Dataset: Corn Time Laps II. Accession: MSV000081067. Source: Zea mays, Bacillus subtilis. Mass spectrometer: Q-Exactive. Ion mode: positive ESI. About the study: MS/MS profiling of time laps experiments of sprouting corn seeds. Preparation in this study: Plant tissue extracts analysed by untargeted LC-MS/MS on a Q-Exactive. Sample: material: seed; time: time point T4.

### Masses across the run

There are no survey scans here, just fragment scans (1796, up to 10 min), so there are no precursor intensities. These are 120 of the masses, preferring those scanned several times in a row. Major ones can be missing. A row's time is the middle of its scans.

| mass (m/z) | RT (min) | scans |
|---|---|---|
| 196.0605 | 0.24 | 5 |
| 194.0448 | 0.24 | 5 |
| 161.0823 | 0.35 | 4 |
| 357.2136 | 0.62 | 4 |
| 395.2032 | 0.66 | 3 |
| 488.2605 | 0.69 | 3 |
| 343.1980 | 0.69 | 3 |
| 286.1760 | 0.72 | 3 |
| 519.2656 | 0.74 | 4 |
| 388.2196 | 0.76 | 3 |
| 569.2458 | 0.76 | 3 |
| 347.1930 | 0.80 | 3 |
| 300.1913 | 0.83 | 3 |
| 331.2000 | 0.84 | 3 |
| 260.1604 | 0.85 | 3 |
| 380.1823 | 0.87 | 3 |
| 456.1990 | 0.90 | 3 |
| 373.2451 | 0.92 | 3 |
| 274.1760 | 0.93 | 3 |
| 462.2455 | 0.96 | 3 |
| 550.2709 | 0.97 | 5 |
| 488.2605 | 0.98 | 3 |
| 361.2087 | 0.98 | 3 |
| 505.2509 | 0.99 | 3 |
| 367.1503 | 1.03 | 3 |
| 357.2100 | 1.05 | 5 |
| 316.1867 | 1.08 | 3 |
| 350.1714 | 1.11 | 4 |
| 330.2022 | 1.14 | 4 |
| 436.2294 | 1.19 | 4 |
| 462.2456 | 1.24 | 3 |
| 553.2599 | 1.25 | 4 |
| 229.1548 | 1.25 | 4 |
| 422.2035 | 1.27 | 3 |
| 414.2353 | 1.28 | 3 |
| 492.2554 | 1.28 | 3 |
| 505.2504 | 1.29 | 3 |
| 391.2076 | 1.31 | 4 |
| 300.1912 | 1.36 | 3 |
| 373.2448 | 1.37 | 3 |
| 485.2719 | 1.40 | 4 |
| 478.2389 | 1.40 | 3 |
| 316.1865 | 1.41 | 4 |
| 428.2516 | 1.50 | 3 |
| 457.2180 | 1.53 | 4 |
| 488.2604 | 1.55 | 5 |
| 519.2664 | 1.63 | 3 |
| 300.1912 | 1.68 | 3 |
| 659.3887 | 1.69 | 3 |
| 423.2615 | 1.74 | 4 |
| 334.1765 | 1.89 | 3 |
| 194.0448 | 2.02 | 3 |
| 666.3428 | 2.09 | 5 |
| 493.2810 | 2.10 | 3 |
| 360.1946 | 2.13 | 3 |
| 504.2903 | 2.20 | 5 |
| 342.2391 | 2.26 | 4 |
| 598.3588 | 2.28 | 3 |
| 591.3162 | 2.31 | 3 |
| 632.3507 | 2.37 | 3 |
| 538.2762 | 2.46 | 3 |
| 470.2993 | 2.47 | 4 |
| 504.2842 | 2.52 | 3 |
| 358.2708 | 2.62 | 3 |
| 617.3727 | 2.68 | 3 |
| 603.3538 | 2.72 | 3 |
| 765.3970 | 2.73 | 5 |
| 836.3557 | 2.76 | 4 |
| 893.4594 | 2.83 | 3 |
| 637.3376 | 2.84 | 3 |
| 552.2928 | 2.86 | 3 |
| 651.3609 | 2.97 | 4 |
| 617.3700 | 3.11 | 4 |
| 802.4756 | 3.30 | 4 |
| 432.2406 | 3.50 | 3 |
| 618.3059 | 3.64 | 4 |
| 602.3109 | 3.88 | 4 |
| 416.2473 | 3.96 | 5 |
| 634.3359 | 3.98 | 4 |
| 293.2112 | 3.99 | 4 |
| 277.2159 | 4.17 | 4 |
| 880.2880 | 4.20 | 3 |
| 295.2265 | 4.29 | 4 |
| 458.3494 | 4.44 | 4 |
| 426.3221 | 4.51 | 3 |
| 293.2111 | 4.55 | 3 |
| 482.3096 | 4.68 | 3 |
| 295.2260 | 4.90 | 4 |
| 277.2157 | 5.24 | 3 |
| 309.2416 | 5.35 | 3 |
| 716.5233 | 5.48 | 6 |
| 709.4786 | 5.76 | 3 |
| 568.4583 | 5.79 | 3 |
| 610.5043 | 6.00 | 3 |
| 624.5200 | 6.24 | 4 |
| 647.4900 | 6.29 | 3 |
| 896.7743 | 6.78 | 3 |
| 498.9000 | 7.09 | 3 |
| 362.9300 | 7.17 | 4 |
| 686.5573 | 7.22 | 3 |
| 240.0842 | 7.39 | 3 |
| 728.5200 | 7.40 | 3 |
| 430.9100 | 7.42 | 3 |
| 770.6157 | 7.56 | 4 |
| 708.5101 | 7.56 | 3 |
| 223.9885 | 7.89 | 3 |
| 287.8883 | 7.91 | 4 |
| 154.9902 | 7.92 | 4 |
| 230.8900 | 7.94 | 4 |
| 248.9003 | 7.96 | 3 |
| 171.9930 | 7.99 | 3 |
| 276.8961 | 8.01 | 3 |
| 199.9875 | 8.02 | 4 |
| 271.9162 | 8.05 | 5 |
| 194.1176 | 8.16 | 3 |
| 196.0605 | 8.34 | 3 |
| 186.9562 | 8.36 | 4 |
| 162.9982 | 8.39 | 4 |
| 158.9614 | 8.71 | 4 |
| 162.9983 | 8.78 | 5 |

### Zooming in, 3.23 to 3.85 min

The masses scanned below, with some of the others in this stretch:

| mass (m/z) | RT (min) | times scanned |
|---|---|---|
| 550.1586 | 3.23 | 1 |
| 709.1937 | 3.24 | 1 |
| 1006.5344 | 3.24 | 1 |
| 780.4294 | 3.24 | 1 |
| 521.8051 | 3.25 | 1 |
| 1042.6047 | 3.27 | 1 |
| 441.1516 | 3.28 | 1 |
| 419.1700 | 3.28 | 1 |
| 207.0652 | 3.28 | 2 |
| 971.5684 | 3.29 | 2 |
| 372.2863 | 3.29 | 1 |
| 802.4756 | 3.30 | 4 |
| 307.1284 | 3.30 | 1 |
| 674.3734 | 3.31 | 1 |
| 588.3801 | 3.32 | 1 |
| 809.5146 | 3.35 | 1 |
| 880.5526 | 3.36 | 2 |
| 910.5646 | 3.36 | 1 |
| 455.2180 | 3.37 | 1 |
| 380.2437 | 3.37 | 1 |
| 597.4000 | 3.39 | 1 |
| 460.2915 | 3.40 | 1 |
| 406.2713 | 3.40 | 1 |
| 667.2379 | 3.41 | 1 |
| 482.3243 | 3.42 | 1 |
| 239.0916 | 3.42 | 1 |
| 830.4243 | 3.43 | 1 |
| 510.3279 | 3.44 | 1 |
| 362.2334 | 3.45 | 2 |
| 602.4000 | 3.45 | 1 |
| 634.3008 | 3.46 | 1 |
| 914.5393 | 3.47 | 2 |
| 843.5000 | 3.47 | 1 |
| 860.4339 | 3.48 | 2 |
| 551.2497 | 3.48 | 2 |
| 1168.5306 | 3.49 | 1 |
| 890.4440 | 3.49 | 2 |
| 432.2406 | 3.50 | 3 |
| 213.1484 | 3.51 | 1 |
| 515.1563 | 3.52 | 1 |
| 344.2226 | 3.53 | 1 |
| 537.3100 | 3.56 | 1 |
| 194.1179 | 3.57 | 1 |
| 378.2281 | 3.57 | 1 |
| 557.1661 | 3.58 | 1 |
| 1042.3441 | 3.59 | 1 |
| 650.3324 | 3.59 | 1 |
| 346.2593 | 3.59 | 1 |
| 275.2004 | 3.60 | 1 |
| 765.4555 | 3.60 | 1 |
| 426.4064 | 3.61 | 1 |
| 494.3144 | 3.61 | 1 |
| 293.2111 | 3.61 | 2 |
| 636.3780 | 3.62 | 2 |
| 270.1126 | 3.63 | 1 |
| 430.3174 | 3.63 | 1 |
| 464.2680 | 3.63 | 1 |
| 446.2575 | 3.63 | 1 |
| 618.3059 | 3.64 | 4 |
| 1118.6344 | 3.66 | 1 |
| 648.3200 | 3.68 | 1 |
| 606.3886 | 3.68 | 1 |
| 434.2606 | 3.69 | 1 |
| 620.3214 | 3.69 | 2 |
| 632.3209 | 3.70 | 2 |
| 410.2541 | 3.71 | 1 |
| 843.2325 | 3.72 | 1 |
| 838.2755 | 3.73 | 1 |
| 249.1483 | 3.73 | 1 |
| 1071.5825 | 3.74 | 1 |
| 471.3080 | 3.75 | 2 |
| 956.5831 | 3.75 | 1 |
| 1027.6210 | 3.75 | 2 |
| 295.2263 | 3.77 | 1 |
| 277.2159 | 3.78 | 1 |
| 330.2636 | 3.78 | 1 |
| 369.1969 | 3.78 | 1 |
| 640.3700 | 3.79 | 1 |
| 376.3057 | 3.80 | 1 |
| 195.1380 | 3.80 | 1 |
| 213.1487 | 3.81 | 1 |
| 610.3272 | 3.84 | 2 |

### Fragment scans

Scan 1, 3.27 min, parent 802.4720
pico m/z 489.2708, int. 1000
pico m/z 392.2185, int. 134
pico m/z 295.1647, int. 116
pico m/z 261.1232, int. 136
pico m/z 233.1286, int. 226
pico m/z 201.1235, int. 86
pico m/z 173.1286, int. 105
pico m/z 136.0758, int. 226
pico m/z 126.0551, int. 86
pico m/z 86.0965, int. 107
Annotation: Fragments with one fitting formula: 126.0551 C6H8NO2+, 86.0965 C5H12N+. No confident formula. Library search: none.

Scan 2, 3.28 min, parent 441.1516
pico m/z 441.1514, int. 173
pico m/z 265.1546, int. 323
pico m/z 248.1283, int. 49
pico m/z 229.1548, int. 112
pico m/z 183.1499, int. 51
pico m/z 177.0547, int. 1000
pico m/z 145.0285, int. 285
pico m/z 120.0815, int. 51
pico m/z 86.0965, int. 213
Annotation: Fragments with one fitting formula: 120.0815 C8H10N+, 86.0965 C5H12N+. Commonly read as 86.0965 (leucine or isoleucine immonium), though other structures fit. Candidate ion formulas, none certain: C19H25N2O10+, score 0.32. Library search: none.

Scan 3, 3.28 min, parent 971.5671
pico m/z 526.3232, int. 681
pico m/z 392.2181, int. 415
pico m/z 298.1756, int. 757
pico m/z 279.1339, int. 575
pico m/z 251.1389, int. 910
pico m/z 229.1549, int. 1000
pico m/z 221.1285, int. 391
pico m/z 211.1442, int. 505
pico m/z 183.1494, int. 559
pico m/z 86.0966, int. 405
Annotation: Fragments with one fitting formula: 86.0966 C5H12N+. Commonly read as 86.0966 (leucine or isoleucine immonium), though other structures fit. No confident formula. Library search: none.

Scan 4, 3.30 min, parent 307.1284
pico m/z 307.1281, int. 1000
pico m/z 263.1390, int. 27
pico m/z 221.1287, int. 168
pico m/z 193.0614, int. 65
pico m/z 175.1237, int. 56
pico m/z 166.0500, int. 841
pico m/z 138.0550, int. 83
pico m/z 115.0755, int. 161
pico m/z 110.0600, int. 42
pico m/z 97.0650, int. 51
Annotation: Ion formula probably C15H19N2O5+. This ion alone may not settle the call. (p = 0.72).
Fragment ions:
- 97.0650: C6H9O+
- 110.0600: C6H8NO+
- 115.0755: C6H11O2+
- 138.0550: C7H8NO2+
- 166.0500: C8H8NO3+
- 175.1237: C11H15N2+
- 193.0614: C9H9N2O3+
- 221.1287: C12H17N2O2+
- 307.1281: precursor

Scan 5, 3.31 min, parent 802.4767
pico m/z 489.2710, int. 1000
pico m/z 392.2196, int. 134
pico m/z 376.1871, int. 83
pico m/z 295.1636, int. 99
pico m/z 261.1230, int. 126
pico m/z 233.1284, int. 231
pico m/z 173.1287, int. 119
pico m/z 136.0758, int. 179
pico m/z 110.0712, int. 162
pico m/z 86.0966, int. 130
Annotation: Fragments with one fitting formula: 136.0758 C8H10NO+, 110.0712 C5H8N3+, 86.0966 C5H12N+. Commonly read as 136.0758 (tyrosine immonium), 110.0712 (histidine immonium), though other structures fit. No confident formula. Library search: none.

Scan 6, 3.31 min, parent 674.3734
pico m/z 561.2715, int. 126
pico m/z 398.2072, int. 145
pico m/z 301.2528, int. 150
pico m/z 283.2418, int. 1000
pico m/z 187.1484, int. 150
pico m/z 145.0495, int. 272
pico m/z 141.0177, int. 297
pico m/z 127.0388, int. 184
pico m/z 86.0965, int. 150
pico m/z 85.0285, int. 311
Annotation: Likely formula C33H52O13 ([M+NH4]+, ion C33H56NO13+). (p = 0.90). Likely class: Steroids and steroid derivatives.
Fragment ions:
- 85.0285: C4H5O2+
- 127.0388: C6H7O3+
- 141.0177: C6H5O4+
- 145.0495: C6H9O4+
- 187.1484: C14H19+
- 283.2418: C21H31+
- 301.2528: C21H33O+
- 561.2715: C30H41O10+

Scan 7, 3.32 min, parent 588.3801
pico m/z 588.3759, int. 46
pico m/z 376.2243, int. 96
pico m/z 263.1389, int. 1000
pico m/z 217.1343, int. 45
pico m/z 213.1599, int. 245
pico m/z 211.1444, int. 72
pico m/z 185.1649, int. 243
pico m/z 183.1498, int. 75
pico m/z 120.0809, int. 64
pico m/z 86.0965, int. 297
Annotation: Fragments with one fitting formula: 120.0809 C8H10N+, 86.0965 C5H12N+. Commonly read as 86.0965 (leucine or isoleucine immonium), though other structures fit. Candidate ion formulas, none certain: C36H50N3O4+, score 0.13. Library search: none.

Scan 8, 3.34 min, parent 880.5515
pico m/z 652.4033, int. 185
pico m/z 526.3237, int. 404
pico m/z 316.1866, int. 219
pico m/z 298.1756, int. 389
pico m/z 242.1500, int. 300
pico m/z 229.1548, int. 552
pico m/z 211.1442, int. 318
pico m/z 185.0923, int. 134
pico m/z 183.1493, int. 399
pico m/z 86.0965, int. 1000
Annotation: Ion formula probably C42H74N9O11+. (p = 0.57).
Fragment ions:
- 86.0965: C5H12N+
- 183.1493: C10H19N2O+
- 185.0923: C8H13N2O3+
- 211.1442: C11H19N2O2+
- 229.1548: C11H21N2O3+
- 242.1500: C11H20N3O3+
- 298.1756: C14H24N3O4+

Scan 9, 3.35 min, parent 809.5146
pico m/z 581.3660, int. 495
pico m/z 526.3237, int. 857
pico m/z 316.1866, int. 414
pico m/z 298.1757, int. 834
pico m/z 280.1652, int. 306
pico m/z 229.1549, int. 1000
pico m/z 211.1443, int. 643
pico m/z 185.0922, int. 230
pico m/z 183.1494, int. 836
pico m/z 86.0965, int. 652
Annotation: Ion formula probably C39H69N8O10+. (p = 0.56).
Fragment ions:
- 86.0965: C5H12N+
- 183.1494: C10H19N2O+
- 185.0922: C8H13N2O3+
- 211.1443: C11H19N2O2+
- 229.1549: C11H21N2O3+
- 280.1652: C14H22N3O3+
- 298.1757: C14H24N3O4+
- 526.3237: C25H44N5O7+

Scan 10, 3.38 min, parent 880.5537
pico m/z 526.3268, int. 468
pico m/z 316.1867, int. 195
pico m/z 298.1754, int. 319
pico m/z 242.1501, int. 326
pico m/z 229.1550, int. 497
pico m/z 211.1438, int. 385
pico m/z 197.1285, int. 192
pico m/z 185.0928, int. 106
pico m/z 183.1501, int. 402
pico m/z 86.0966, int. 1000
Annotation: Ion formula probably C42H74N9O11+. (p = 0.57).
Fragment ions:
- 86.0966: C5H12N+
- 183.1501: C10H19N2O+
- 185.0928: C8H13N2O3+
- 197.1285: C10H17N2O2+
- 211.1438: C11H19N2O2+
- 229.1550: C11H21N2O3+
- 242.1501: C11H20N3O3+
- 298.1754: C14H24N3O4+

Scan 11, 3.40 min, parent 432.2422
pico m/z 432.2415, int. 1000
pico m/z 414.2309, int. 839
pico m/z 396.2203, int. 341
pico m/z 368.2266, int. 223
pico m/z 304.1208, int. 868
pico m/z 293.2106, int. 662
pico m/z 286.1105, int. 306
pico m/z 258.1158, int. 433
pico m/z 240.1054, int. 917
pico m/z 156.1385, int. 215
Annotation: Likely formula C21H37NO6S ([M+H]+, ion C21H38NO6S+). (p = 0.86).
Fragment ions:
- 156.1385: C9H18NO+
- 240.1054: C12H18NO2S+
- 258.1158: C12H20NO3S+
- 286.1105: C13H20NO4S+
- 293.2106: C18H29O3+
- 304.1208: C13H22NO5S+
- 368.2266: C20H34NO3S+
- 396.2203: C21H34NO4S+
- 414.2309: C21H36NO5S+
- 432.2415: precursor

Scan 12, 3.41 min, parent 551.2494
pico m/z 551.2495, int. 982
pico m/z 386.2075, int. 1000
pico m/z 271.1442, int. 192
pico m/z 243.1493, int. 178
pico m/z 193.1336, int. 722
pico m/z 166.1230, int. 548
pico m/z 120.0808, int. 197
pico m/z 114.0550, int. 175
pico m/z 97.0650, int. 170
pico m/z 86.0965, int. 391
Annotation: Ion formula probably C29H35N4O7+. (p = 0.51).
Fragment ions:
- 86.0965: C5H12N+
- 97.0650: C6H9O+
- 114.0550: C5H8NO2+
- 120.0808: C8H10N+
- 166.1230: C10H16NO+
- 193.1336: C11H17N2O+
- 243.1493: C15H19N2O+
- 271.1442: C16H19N2O2+
- 386.2075: C21H28N3O4+
- 551.2495: precursor

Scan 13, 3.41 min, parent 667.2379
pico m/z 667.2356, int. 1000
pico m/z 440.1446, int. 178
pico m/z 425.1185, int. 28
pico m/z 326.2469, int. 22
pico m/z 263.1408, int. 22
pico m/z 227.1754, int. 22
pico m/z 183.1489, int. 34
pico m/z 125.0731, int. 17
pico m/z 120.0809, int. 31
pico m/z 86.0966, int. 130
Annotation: Fragments with one fitting formula: 120.0809 C8H10N+, 86.0966 C5H12N+. Commonly read as 120.0809 (phenylalanine immonium), 86.0966 (leucine or isoleucine immonium), though other structures fit. No confident formula. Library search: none.

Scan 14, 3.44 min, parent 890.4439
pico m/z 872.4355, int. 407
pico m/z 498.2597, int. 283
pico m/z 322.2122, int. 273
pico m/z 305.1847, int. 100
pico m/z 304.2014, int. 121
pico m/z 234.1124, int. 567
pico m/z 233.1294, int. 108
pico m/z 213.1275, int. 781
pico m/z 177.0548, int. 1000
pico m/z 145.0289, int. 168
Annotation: Neutral losses: H2O to 872.4355. No confident formula. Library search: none.

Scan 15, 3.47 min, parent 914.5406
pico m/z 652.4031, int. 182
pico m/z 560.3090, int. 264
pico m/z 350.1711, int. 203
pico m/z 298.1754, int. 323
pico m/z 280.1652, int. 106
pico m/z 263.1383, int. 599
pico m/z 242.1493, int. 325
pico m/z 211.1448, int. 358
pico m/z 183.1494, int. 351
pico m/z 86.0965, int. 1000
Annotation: Fragments with one fitting formula: 86.0965 C5H12N+. Commonly read as 86.0965 (leucine or isoleucine immonium), though other structures fit. No confident formula. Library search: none.

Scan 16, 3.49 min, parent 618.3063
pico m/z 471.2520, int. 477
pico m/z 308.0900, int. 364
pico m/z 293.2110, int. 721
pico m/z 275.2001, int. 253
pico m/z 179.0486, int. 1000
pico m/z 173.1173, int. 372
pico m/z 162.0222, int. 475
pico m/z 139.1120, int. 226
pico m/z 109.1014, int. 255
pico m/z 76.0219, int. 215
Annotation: Ion formula probably C28H48N3O10S+. This scan alone may not settle the call. (p = 0.76).
Fragment ions:
- 76.0219: C2H6NS+
- 109.1014: C8H13+
- 139.1120: C9H15O+
- 162.0222: C5H8NO3S+
- 173.1173: C9H17O3+
- 275.2001: C18H27O2+
- 293.2110: C18H29O3+
- 308.0900: C10H18N3O6S+
- 471.2520: C23H39N2O6S+

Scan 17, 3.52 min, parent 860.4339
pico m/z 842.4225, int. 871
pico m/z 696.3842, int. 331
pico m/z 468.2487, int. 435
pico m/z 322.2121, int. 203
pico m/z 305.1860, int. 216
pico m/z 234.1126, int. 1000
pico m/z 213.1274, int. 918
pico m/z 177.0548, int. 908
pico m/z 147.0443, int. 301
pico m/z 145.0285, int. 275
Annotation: Neutral losses: H2O to 842.4225. No confident formula. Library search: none.

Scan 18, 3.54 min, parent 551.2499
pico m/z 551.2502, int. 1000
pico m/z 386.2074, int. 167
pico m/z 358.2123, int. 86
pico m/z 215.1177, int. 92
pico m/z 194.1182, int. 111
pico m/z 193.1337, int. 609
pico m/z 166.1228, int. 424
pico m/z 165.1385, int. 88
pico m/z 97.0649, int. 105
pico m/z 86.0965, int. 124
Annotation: Ion formula probably C29H35N4O7+. (p = 0.51).
Fragment ions:
- 86.0965: C5H12N+
- 97.0649: C6H9O+
- 165.1385: C10H17N2+
- 166.1228: C10H16NO+
- 193.1337: C11H17N2O+
- 194.1182: C11H16NO2+
- 215.1177: C13H15N2O+
- 358.2123: C20H28N3O3+
- 386.2074: C21H28N3O4+
- 551.2502: precursor

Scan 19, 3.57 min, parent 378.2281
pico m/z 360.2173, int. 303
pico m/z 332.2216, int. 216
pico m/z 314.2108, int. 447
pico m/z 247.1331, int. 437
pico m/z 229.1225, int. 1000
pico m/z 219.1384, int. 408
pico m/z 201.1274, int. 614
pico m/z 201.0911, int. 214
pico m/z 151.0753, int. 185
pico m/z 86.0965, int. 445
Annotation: Likely formula C21H31NO5 ([M+H]+, ion C21H32NO5+). (p = 0.97).
Fragment ions:
- 86.0965: C5H12N+
- 151.0753: C9H11O2+
- 201.0911: C13H13O2+
- 201.1274: C14H17O+
- 219.1384: C14H19O2+
- 229.1225: C15H17O2+
- 247.1331: C15H19O3+
- 314.2108: C20H28NO2+
- 332.2216: C20H30NO3+
- 360.2173: C21H30NO4+

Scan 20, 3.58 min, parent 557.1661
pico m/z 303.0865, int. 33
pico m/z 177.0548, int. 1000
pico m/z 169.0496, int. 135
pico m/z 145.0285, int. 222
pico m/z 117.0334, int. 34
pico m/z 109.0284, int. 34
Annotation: Ion formula C28H29O12+; adduct and structure open. (p = 0.91).
Fragment ions:
- 145.0285: C9H5O2+
- 169.0496: C8H9O4+
- 177.0548: C10H9O3+

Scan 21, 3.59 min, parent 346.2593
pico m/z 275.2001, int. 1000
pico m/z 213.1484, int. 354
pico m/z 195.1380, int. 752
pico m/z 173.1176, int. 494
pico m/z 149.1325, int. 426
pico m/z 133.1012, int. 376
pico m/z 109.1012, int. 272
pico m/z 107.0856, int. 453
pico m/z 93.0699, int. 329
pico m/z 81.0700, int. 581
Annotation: Likely formula C18H32O5 ([M+NH4]+, ion C18H36NO5+). (p = 0.98). Likely class: Fatty Acyls.
Fragment ions:
- 81.0700: C6H9+
- 93.0699: C7H9+
- 107.0856: C8H11+
- 109.1012: C8H13+
- 133.1012: C10H13+
- 149.1325: C11H17+
- 173.1176: C9H17O3+
- 213.1484: C12H21O3+
- 275.2001: C18H27O2+

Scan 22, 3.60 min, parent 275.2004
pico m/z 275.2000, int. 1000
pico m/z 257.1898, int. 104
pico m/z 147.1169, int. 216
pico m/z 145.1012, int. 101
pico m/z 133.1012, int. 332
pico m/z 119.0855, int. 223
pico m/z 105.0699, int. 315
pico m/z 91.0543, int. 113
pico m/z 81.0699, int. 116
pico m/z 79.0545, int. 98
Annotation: Ion formula C18H27O2+; adduct and structure open. (p = 1.00). Likely class: Fatty Acyls.
Fragment ions:
- 79.0545: C6H7+
- 81.0699: C6H9+
- 91.0543: C7H7+
- 105.0699: C8H9+
- 119.0855: C9H11+
- 133.1012: C10H13+
- 145.1012: C11H13+
- 147.1169: C11H15+
- 257.1898: C18H25O+
- 275.2000: precursor

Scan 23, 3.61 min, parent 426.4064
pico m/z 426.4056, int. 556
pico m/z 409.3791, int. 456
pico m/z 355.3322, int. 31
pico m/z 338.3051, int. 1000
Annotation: Likely formula C25H51N3O2 ([M+H]+, ion C25H52N3O2+). (p = 0.91).
Fragment ions:
- 338.3051: C21H40NO2+
- 409.3791: C25H49N2O2+
- 426.4056: precursor
Ranked candidates for C25H51N3O2 [M+H]+:
- CCCCCCCCCC(=O)CCCCCCCC(=O)NCCCNCCCCN (in silico): 9%
- CCCCCCCCCCC(=O)CCCCCCC(=O)NCCCNCCCCN (in silico): 4%
- something else: 87%

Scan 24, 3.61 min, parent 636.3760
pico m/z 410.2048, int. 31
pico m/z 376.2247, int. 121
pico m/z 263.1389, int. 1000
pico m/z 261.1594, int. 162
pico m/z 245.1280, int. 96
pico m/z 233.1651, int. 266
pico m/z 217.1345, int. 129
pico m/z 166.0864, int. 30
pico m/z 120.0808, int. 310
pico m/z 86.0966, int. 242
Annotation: Likely formula C35H49N5O6 ([M+H]+, ion C35H50N5O6+). (p = 0.98). Likely class: Polypeptides.
Fragment ions:
- 86.0966: C5H12N+
- 120.0808: C8H10N+
- 217.1345: C13H17N2O+
- 233.1651: C14H21N2O+
- 245.1280: C14H17N2O2+
- 261.1594: C15H21N2O2+
- 263.1389: C14H19N2O3+

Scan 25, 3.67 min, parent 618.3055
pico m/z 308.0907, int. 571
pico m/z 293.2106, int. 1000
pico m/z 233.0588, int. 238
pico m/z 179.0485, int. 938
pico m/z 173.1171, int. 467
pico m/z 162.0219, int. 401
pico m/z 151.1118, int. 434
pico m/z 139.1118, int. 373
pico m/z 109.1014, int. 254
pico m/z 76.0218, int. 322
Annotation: Ion formula probably C28H48N3O10S+. (p = 0.76). Likely class: Carboxylic acids and derivatives.
Fragment ions:
- 76.0218: C2H6NS+
- 109.1014: C8H13+
- 139.1118: C9H15O+
- 151.1118: C10H15O+
- 162.0219: C5H8NO3S+
- 173.1171: C9H17O3+
- 293.2106: C18H29O3+

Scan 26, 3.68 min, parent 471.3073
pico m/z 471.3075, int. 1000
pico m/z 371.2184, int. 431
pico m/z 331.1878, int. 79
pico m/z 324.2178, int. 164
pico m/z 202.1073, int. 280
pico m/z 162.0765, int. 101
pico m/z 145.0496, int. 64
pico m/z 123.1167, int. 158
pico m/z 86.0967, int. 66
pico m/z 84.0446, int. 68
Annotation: Ion formula probably C24H43N2O7+. (p = 0.78).
Fragment ions:
- 84.0446: C4H6NO+
- 86.0967: C5H12N+
- 123.1167: C9H15+
- 145.0496: C6H9O4+
- 162.0765: C6H12NO4+
- 202.1073: C9H16NO4+
- 324.2178: C18H30NO4+
- 331.1878: C15H27N2O6+
- 371.2184: C18H31N2O6+
- 471.3075: precursor

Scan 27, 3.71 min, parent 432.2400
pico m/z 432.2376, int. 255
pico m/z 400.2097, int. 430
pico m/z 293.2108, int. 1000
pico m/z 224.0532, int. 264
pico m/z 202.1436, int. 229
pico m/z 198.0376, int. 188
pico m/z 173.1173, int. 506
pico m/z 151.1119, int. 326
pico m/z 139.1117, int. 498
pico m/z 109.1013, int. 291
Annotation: Ion formula probably C21H38NO6S+. This scan alone may not settle the call. (p = 0.59).
Fragment ions:
- 109.1013: C8H13+
- 139.1117: C9H15O+
- 151.1119: C10H15O+
- 173.1173: C9H17O3+
- 198.0376: C12H8NS+
- 202.1436: C10H20NO3+
- 224.0532: C14H10NS+
- 293.2108: C18H29O3+
- 432.2376: precursor

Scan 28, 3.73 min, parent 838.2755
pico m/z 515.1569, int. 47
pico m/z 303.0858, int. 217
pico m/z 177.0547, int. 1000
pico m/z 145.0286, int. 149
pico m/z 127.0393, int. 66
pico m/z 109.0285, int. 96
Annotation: [M+NH4]+ of C38H44O20: Smiglaside C (Not validated), COc1cc(C=CC(=O)OCC2OC(CO)(OC3OC(COC(C)=O)C(OC(C)=O)C(O)C3OC(C)=O)C(OC(=O)C=Cc3ccc(O)c(OC)c3)C2O)ccc1O, or an isomer much like it. (p = 0.99). Likely class: Carboxylic acids and derivatives.
Fragment ions:
- 109.0285: C6H5O2+
- 127.0393: C6H7O3+
- 145.0286: C9H5O2+
- 177.0547: C10H9O3+
- 303.0858: C16H15O6+
- 515.1569: C26H27O11+
Ranked candidates for C38H44O20 [M+NH4]+:
- Smiglaside C (Not validated), COc1cc(C=CC(=O)OCC2OC(CO)(OC3OC(COC(C)=O)C(OC(C)=O)C(O)C3OC(C)=O)C(OC(=O)C=Cc3ccc(O)c(OC)c3)C2O)ccc1O: 35%
- COc1cc(C=CC(=O)OCC2OC(COC(C)=O)(OC3OC(COC(C)=O)C(O)C(O)C3O)C(OC(=O)C=Cc3ccc(O)c(OC)c3)C2OC(C)=O)ccc1O: 3%
- something else: 62%

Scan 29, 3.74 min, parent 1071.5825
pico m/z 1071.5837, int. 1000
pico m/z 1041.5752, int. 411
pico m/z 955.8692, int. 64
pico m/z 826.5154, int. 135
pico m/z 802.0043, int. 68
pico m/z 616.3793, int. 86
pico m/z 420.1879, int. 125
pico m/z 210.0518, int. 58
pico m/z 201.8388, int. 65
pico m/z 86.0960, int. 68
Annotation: Neutral losses: CH2O to 1041.5752. Fragments with one fitting formula: 86.0960 C5H12N+. Commonly read as 86.0960 (leucine or isoleucine immonium), though other structures fit. No confident formula. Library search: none.

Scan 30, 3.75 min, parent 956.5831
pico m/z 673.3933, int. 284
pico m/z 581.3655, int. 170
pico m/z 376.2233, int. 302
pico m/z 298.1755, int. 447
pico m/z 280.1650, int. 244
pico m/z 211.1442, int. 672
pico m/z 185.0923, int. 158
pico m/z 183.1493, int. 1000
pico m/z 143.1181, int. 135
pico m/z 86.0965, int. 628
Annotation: Ion formula probably C48H78N9O11+. (p = 0.51).
Fragment ions:
- 86.0965: C5H12N+
- 143.1181: C7H15N2O+
- 183.1493: C10H19N2O+
- 185.0923: C8H13N2O3+
- 211.1442: C11H19N2O2+
- 280.1650: C14H22N3O3+
- 298.1755: C14H24N3O4+

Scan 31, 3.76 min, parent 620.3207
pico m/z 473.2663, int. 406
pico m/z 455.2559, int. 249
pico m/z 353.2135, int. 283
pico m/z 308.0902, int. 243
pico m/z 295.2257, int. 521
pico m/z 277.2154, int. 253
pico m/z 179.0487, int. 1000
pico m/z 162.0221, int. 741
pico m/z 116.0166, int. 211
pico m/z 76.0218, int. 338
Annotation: Likely formula C28H49N3O10S ([M+H]+, ion C28H50N3O10S+). (p = 0.84). Likely class: Carboxylic acids and derivatives.
Fragment ions:
- 76.0218: C2H6NS+
- 116.0166: C4H6NOS+
- 162.0221: C5H8NO3S+
- 277.2154: C18H29O2+
Ranked candidates for C28H49N3O10S [M+H]+:
- CCCCCC(O)C(CC(=O)CCCCCCCCC(=O)O)SCC(NC(=O)CCC(N)C(=O)O)C(=O)NCC(=O)O (in silico): 11%
- CCCCCCC(=O)CC(SCC(NC(=O)CCC(N)C(=O)O)C(=O)NCC(=O)O)C(O)CCCCCCCC(=O)O (in silico): 3%
- something else: 86%

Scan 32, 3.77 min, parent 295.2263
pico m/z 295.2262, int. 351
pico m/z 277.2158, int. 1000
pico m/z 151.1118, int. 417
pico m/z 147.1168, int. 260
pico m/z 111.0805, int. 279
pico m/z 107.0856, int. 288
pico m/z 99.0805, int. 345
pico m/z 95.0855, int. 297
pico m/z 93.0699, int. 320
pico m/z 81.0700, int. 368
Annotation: Ion formula C18H31O3+; adduct and structure open. Possibly formed in the source. (p = 1.00).
Fragment ions:
- 81.0700: C6H9+
- 93.0699: C7H9+
- 95.0855: C7H11+
- 99.0805: C6H11O+
- 107.0856: C8H11+
- 111.0805: C7H11O+
- 147.1168: C11H15+
- 151.1118: C10H15O+
- 277.2158: C18H29O2+
- 295.2262: precursor

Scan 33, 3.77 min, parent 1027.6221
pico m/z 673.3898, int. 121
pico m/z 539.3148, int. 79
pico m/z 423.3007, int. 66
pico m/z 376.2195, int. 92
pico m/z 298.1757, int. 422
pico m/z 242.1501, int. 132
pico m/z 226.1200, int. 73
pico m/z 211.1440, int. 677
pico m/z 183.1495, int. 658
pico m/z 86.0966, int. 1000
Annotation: Ion formula probably C51H83N10O12+. (p = 0.63).
Fragment ions:
- 86.0966: C5H12N+
- 183.1495: C10H19N2O+
- 211.1440: C11H19N2O2+
- 242.1501: C11H20N3O3+
- 298.1757: C14H24N3O4+
- 423.3007: C27H39N2O2+

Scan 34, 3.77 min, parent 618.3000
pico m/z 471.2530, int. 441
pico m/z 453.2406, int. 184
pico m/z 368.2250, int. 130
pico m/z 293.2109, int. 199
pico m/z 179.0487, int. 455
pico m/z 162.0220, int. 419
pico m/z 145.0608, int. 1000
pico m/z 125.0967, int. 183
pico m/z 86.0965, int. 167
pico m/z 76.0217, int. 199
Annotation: Fragments with one fitting formula: 145.0608 C5H9N2O3+, 125.0967 C8H13O+, 86.0965 C5H12N+. Commonly read as 86.0965 (leucine or isoleucine immonium), though other structures fit. No confident formula. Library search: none.

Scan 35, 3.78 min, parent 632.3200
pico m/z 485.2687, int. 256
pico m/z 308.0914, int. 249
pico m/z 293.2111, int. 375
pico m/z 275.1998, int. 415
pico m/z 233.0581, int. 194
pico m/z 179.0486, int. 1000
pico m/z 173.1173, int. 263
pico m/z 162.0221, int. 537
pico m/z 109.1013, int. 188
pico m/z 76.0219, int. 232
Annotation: Likely formula C29H49N3O10S ([M+H]+, ion C29H50N3O10S+). (p = 0.80). Likely class: Carboxylic acids and derivatives.
Fragment ions:
- 76.0219: C2H6NS+
- 109.1013: C8H13+
- 162.0221: C5H8NO3S+
- 173.1173: C9H17O3+
- 275.1998: C18H27O2+
- 293.2111: C18H29O3+
- 485.2687: C24H41N2O6S+

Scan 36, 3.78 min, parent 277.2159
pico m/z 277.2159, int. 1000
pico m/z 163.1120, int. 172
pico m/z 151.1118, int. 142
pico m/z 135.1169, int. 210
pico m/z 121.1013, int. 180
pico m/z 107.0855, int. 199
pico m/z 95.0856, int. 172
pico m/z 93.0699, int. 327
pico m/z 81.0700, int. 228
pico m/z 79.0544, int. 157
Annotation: Ion formula C18H29O2+; adduct and structure open. Possibly formed in the source. (p = 1.00).
Fragment ions:
- 79.0544: C6H7+
- 81.0700: C6H9+
- 93.0699: C7H9+
- 95.0856: C7H11+
- 107.0855: C8H11+
- 121.1013: C9H13+
- 135.1169: C10H15+
- 151.1118: C10H15O+
- 163.1120: C11H15O+
- 277.2159: precursor

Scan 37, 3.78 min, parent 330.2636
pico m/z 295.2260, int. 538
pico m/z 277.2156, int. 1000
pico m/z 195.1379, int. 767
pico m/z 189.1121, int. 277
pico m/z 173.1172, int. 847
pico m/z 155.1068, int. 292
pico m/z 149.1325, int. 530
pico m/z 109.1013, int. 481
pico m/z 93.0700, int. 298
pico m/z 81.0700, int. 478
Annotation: Likely formula C18H32O4 ([M+NH4]+, ion C18H36NO4+). (p = 0.94).
Fragment ions:
- 81.0700: C6H9+
- 93.0700: C7H9+
- 109.1013: C8H13+
- 149.1325: C11H17+
- 155.1068: C9H15O2+
- 173.1172: C9H17O3+
- 189.1121: C9H17O4+
- 277.2156: C18H29O2+
- 295.2260: C18H31O3+

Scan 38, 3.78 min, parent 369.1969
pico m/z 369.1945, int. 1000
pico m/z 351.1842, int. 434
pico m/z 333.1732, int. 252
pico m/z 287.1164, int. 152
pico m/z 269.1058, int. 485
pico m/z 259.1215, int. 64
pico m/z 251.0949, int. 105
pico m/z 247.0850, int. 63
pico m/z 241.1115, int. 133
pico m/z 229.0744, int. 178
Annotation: Candidate ion formulas, none certain: C16H35O5P2+, score 0.08. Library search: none.

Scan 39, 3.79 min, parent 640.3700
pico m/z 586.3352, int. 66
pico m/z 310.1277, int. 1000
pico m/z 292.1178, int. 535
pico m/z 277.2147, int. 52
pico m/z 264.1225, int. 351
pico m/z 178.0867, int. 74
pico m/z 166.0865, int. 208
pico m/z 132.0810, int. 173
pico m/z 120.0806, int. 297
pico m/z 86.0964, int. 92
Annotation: Fragments with one fitting formula: 132.0810 C9H10N+, 120.0806 C8H10N+, 86.0964 C5H12N+. Commonly read as 120.0806 (phenylalanine immonium), though other structures fit. No confident formula. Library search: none.

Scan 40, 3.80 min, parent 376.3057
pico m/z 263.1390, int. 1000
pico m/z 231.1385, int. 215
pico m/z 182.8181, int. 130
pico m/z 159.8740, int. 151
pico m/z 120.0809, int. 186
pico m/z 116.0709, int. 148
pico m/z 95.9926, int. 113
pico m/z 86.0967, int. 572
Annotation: Fragments with one fitting formula: 120.0809 C8H10N+, 116.0709 C5H10NO2+, 86.0967 C5H12N+. Commonly read as 120.0809 (phenylalanine immonium), 86.0967 (leucine or isoleucine immonium), though other structures fit. No confident formula. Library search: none.

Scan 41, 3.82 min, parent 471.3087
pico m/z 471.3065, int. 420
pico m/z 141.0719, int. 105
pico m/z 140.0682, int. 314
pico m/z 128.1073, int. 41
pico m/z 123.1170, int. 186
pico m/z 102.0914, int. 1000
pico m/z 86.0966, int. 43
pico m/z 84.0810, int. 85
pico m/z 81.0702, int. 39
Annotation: Ion formula probably C24H43N2O7+. This scan alone may not settle the call. (p = 0.67).
Fragment ions:
- 84.0810: C5H10N+
- 86.0966: C5H12N+
- 102.0914: C5H12NO+
- 123.1170: C9H15+
- 128.1073: C7H14NO+
- 471.3065: precursor

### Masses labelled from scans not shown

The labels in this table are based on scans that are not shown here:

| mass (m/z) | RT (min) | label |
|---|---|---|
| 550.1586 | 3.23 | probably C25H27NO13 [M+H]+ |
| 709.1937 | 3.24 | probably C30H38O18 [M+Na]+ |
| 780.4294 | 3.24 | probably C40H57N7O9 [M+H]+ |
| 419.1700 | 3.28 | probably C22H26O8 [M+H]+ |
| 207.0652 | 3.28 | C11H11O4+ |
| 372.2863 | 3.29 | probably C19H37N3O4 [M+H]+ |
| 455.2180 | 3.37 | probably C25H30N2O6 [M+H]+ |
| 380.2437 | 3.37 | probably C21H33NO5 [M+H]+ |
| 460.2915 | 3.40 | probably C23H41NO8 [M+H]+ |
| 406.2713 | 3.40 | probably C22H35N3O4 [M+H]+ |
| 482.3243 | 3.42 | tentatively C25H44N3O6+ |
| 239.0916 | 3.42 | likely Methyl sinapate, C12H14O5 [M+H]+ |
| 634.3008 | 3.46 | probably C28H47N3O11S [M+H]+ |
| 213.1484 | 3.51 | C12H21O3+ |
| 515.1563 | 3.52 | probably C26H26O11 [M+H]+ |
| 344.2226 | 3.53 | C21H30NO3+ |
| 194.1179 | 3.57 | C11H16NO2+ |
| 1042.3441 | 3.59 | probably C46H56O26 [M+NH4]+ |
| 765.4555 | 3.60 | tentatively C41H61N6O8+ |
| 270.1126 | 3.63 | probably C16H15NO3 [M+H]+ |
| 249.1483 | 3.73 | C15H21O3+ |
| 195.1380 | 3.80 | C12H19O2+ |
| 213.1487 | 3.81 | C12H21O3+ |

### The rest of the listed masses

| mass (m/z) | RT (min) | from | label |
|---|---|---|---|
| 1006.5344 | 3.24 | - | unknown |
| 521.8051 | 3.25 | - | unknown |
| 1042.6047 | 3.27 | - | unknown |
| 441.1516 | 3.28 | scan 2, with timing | probably [M+Na]+ of the molecule that gives 419.1700 (C22H26O8) |
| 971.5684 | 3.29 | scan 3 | unknown |
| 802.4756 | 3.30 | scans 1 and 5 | unknown |
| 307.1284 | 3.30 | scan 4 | tentatively C15H19N2O5+ |
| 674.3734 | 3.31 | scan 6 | probably C33H52O13 [M+NH4]+ |
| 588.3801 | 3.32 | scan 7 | unknown |
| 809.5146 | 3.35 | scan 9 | tentatively C39H69N8O10+ |
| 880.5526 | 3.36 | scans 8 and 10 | tentatively C42H74N9O11+ |
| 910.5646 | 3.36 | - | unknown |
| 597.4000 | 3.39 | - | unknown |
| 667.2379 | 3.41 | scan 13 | unknown |
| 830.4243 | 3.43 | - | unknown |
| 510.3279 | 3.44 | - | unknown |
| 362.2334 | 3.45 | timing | probably [M+H-H2O]+ of the molecule that gives 380.2437 (C21H33NO5) |
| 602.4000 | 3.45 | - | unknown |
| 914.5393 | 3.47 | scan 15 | unknown |
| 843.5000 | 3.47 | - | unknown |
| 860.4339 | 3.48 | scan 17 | unknown |
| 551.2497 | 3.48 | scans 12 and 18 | tentatively C29H35N4O7+ |
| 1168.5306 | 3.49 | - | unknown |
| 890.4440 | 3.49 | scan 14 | unknown |
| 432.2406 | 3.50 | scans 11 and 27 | probably C21H37NO6S [M+H]+ |
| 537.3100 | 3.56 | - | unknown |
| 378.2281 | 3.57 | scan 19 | probably C21H31NO5 [M+H]+ |
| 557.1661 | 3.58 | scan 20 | C28H29O12+ |
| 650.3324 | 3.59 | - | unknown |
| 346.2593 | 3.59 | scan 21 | probably C18H32O5 [M+NH4]+ |
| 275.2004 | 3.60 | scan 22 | C18H27O2+ |
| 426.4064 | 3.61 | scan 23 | probably C25H51N3O2 [M+H]+ |
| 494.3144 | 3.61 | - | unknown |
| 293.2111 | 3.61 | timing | probably [M+H-2H2O]+ of the molecule that gives 346.2593 (C18H32O5) |
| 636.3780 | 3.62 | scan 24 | probably C35H49N5O6 [M+H]+ |
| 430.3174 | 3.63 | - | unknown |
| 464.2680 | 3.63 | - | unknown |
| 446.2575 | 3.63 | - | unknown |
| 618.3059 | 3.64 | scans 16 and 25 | tentatively C28H48N3O10S+ |
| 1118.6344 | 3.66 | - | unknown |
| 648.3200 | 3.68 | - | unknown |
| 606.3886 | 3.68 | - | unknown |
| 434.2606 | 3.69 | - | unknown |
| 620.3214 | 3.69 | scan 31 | probably C28H49N3O10S [M+H]+ |
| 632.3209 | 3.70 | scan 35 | probably C29H49N3O10S [M+H]+ |
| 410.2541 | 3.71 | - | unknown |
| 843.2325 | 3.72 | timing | probably [M+Na]+ of the molecule that gives 838.2755 (Smiglaside C (Not validated) or an isomer) |
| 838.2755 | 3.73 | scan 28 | Smiglaside C (Not validated) or an isomer, C38H44O20 [M+NH4]+ |
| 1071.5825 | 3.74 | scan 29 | unknown |
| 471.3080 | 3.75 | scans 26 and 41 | tentatively C24H43N2O7+ |
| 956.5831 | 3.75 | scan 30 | tentatively C48H78N9O11+ |
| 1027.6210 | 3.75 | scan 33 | tentatively C51H83N10O12+ |
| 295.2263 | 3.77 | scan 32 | C18H31O3+ |
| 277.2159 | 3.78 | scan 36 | C18H29O2+ |
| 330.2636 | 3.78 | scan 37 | probably C18H32O4 [M+NH4]+ |
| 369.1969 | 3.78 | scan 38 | unknown |
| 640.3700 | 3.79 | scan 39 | unknown |
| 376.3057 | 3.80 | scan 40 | unknown |
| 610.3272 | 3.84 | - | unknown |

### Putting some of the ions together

- At 3.28 min, 2 masses probably come from one molecule, C22H26O8: 419.1700 [M+H]+ and 441.1516 [M+Na]+.
- At 3.37 min, 2 masses probably come from one molecule, C21H33NO5: 380.2437 [M+H]+ and 362.2334 [M+H-H2O]+.
- At 3.59 min, 2 masses probably come from one molecule, C18H32O5: 346.2593 [M+NH4]+ and 293.2111 [M+H-2H2O]+.
- At 3.73 min, 2 masses probably come from one molecule, Smiglaside C (Not validated) or an isomer (C38H44O20): 838.2755 [M+NH4]+ and 843.2325 [M+Na]+.